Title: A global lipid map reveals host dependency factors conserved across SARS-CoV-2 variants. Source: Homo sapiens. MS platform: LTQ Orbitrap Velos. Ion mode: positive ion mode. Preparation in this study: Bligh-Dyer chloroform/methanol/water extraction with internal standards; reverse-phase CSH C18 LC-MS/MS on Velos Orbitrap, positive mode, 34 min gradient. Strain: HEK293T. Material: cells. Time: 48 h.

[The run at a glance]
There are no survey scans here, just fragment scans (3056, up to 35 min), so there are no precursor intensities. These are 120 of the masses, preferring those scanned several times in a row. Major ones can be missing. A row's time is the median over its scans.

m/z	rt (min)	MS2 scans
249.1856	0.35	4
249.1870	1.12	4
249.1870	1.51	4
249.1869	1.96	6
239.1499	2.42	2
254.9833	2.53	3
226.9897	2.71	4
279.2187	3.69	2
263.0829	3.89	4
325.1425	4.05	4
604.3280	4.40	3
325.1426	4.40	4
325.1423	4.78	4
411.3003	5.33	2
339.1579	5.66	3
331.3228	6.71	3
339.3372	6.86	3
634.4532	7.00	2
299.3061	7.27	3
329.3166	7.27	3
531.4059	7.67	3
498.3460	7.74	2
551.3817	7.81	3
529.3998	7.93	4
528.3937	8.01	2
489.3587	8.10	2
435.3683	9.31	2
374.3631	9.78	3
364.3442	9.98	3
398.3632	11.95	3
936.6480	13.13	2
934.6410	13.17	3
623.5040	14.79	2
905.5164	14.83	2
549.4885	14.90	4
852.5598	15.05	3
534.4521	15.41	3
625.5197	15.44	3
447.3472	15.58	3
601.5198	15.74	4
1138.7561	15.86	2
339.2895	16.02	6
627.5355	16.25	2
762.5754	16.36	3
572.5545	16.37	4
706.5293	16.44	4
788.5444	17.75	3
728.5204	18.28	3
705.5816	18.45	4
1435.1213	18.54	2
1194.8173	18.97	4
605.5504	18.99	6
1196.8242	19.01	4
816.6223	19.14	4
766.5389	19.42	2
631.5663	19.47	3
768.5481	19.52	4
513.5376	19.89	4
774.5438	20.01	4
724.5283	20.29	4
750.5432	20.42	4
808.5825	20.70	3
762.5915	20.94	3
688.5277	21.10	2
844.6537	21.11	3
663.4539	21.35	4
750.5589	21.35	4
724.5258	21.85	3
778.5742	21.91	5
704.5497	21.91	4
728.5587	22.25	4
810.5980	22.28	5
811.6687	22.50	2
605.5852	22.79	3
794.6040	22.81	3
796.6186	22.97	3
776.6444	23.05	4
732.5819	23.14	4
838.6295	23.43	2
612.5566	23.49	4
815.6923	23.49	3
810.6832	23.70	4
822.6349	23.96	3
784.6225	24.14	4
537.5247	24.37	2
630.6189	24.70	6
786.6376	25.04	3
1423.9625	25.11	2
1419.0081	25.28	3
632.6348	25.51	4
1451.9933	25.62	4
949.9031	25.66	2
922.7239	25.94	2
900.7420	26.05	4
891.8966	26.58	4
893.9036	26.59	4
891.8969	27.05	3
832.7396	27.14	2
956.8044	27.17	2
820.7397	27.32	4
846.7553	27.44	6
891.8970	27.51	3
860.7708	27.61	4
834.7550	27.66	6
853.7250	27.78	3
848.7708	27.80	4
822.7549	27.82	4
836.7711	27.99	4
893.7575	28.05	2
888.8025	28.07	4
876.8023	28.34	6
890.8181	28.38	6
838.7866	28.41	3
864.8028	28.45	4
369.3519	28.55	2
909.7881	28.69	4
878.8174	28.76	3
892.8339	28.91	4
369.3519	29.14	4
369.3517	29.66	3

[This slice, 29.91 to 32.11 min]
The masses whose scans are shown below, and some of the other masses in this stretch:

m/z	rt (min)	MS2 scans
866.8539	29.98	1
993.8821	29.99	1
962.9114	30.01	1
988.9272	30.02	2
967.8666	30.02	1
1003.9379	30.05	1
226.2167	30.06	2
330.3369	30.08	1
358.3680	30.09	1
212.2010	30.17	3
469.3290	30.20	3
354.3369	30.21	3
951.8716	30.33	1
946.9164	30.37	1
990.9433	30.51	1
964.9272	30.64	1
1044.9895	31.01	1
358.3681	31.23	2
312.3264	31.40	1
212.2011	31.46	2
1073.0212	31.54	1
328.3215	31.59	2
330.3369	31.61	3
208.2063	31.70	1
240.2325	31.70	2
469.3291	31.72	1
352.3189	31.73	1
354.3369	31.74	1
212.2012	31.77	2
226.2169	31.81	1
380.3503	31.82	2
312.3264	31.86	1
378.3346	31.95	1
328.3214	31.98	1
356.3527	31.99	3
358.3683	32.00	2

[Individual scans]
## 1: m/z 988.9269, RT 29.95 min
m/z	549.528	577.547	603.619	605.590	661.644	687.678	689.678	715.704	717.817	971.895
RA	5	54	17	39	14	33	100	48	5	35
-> Composition C63H122NO6+; not identified further. This scan alone may not settle the call.

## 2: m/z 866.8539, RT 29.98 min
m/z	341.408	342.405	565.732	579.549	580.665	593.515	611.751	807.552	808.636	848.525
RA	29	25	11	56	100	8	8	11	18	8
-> Tentative composition C55H112NO5+. This scan alone may not settle the call.

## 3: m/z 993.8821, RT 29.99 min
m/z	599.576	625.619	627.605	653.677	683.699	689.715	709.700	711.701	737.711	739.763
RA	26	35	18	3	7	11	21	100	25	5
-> Tentative composition C63H118NaO6+.
Peaks:
  627.605 C41H80NaO2+
  689.715 C47H93O2+

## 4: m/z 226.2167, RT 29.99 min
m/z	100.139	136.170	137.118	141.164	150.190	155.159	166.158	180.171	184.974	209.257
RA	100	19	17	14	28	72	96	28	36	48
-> Tentative composition C14H28NO+. This scan alone may not settle the call. Much of the strong signal is not assigned to this ion.

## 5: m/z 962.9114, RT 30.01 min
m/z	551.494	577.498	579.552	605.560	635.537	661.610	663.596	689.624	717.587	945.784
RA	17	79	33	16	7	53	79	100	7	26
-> Composition C61H120NO6+; not identified further. Much of the strong signal is not assigned to this ion.

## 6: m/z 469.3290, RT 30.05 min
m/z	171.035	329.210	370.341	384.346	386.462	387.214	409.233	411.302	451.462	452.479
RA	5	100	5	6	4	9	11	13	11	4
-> Tentative composition C28H46NaO4+.

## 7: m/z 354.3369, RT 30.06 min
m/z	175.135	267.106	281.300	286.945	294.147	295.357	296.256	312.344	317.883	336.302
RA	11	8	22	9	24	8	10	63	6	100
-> Tentative composition C22H44NO2+.

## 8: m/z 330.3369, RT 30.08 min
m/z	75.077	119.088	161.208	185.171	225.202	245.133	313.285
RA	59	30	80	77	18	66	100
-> Ion C20H44NO2+, likely [M+NH4]+ of C20H40O2; structure open. Much of the strong signal is not assigned to this ion.

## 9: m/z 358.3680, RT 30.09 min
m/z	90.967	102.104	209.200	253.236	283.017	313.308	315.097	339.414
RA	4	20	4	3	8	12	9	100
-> Tentative composition C22H48NO2+.

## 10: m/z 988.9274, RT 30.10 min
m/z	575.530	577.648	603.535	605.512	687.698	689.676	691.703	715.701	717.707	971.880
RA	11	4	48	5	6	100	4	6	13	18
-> Composition C63H122NO6+; not identified further.

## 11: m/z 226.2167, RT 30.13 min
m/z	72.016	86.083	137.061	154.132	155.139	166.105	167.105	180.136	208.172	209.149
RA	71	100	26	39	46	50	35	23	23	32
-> Tentative composition C14H28NO+. This scan alone may not settle the call. Much of the strong signal is not assigned to this ion.

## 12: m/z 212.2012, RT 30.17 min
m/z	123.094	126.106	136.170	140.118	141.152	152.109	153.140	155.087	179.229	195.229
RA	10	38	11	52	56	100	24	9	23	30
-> Tentative composition C13H26NO+. This scan alone may not settle the call. Much of the strong signal is not assigned to this ion.

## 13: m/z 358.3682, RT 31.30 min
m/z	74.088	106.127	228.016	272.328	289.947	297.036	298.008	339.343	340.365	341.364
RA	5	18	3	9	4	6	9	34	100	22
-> Tentative composition C22H48NO2+.

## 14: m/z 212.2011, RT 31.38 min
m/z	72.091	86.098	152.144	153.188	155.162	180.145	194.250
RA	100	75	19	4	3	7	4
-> Tentative composition C13H26NO+. This scan alone may not settle the call. Much of the strong signal is not assigned to this ion.

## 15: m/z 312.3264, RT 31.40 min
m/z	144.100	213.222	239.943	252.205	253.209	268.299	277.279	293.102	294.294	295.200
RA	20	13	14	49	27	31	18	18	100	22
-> Tentative composition C20H42NO+. Much of the strong signal is not assigned to this ion.

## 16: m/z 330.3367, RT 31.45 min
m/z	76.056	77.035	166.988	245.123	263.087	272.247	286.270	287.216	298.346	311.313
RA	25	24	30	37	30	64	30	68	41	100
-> Composition C20H44NO2+; not identified further. Much of the strong signal is not assigned to this ion.

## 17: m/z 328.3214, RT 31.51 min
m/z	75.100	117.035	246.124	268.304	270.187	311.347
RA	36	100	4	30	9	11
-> Tentative composition C20H42NO2+.

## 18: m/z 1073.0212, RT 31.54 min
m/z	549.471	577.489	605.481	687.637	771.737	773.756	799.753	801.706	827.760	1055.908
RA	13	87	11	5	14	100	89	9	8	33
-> Tentative composition C69H134NO6+.

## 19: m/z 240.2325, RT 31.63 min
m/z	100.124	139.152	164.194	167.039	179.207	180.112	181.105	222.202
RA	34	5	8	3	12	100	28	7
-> Tentative composition C15H30NO+. This scan alone may not settle the call. Much of the strong signal is not assigned to this ion.

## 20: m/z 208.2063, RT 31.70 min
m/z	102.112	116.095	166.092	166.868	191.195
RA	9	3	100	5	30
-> Tentative composition C14H26N+. Much of the strong signal is not assigned to this ion.

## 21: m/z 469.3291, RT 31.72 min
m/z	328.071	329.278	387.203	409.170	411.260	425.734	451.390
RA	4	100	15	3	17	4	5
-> Tentative composition C28H46NaO4+. This scan alone may not settle the call. Much of the strong signal is not assigned to this ion.

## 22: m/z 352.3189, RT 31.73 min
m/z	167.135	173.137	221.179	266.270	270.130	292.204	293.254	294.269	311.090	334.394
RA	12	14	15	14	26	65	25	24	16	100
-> Tentative composition C20H43NNaO2+. This ion alone may not settle the call. Much of the strong signal is not assigned to this ion.

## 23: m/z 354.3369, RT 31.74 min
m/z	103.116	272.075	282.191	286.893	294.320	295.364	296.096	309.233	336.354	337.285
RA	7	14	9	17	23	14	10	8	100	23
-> Tentative composition C22H44NO2+. Much of the strong signal is not assigned to this ion.

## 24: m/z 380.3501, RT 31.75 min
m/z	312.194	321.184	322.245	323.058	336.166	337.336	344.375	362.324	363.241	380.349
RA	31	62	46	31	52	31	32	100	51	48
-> Tentative composition C22H47NNaO2+. This ion alone may not settle the call. Much of the strong signal is not assigned to this ion.

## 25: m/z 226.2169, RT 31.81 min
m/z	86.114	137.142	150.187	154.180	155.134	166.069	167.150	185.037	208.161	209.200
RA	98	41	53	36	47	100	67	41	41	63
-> Tentative composition C14H28NO+. This scan alone may not settle the call. Much of the strong signal is not assigned to this ion.

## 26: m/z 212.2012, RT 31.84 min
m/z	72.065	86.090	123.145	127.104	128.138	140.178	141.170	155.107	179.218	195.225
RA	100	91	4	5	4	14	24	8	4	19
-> Tentative composition C13H26NO+. This scan alone may not settle the call. Much of the strong signal is not assigned to this ion.

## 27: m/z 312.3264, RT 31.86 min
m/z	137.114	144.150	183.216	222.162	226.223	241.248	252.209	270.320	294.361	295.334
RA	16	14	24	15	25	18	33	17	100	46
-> Tentative composition C20H42NO+. This ion alone may not settle the call. Much of the strong signal is not assigned to this ion.

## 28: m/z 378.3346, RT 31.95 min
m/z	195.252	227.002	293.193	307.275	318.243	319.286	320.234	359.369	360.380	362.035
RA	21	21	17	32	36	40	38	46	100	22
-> Composition C22H45NNaO2+; not identified further. This ion alone may not settle the call. Much of the strong signal is not assigned to this ion.

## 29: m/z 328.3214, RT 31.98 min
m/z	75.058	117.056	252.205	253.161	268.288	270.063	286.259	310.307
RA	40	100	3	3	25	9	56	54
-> Tentative composition C20H42NO2+. Much of the strong signal is not assigned to this ion.

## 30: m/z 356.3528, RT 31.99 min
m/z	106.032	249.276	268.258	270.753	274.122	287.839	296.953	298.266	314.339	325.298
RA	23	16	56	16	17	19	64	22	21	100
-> Composition C22H46NO2+; not identified further.

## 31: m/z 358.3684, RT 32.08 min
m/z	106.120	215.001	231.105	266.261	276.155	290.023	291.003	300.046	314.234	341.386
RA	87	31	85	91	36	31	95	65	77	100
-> Tentative composition C22H48NO2+.

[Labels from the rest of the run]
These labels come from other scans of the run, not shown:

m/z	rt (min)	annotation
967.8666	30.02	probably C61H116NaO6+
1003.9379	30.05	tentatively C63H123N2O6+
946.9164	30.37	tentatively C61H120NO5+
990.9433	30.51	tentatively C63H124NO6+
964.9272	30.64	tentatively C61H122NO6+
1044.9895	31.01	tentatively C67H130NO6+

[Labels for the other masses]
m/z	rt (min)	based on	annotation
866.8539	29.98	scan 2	tentatively C55H112NO5+
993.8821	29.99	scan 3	tentatively C63H118NaO6+
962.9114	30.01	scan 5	probably C61H120NO6+ (the spectrum may be mixed)
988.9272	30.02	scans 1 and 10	probably C63H122NO6+
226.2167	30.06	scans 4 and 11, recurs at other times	tentatively C14H28NO+ (the spectrum may be mixed) (perhaps background, or a peak's tail)
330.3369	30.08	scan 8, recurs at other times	probably C20H40O2 [M+NH4]+ (the spectrum may be mixed) (perhaps background, or a peak's tail)
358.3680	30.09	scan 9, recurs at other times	tentatively C22H48NO2+ (perhaps background, or a peak's tail)
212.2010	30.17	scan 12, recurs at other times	tentatively C13H26NO+ (the spectrum may be mixed) (perhaps background, or a peak's tail)
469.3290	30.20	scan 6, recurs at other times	tentatively C28H46NaO4+ (perhaps background, or a peak's tail)
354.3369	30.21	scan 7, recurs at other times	tentatively C22H44NO2+ (perhaps background, or a peak's tail)
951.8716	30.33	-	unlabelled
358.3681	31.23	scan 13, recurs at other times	tentatively C22H48NO2+ (perhaps background, or a peak's tail)
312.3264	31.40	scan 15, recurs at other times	tentatively C20H42NO+ (the spectrum may be mixed) (perhaps background, or a peak's tail)
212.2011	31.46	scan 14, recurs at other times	tentatively C13H26NO+ (the spectrum may be mixed) (perhaps background, or a peak's tail)
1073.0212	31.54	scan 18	tentatively C69H134NO6+
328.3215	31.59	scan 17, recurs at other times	tentatively C20H42NO2+ (perhaps background, or a peak's tail)
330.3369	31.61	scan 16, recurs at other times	probably C20H44NO2+ (the spectrum may be mixed) (perhaps background, or a peak's tail)
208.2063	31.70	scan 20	tentatively C14H26N+ (the spectrum may be mixed)
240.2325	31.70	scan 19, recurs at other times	tentatively C15H30NO+ (the spectrum may be mixed) (perhaps background, or a peak's tail)
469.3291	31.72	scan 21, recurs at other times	tentatively C28H46NaO4+ (the spectrum may be mixed) (perhaps background, or a peak's tail)
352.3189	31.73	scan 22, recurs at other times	tentatively C20H43NNaO2+ (the spectrum may be mixed) (perhaps background, or a peak's tail)
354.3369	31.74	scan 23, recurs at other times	tentatively C22H44NO2+ (the spectrum may be mixed) (perhaps background, or a peak's tail)
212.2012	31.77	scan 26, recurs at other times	tentatively C13H26NO+ (the spectrum may be mixed) (perhaps background, or a peak's tail)
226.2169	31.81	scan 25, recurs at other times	tentatively C14H28NO+ (the spectrum may be mixed) (perhaps background, or a peak's tail)
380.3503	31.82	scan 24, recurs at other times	tentatively C22H47NNaO2+ (the spectrum may be mixed) (perhaps background, or a peak's tail)
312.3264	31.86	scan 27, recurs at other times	tentatively C20H42NO+ (the spectrum may be mixed) (perhaps background, or a peak's tail)
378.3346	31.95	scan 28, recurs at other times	probably C22H45NNaO2+ (the spectrum may be mixed) (perhaps background, or a peak's tail)
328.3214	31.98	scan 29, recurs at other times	tentatively C20H42NO2+ (the spectrum may be mixed) (perhaps background, or a peak's tail)
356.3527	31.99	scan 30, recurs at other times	probably C22H46NO2+ (perhaps background, or a peak's tail)
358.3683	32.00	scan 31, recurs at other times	tentatively C22H48NO2+ (perhaps background, or a peak's tail)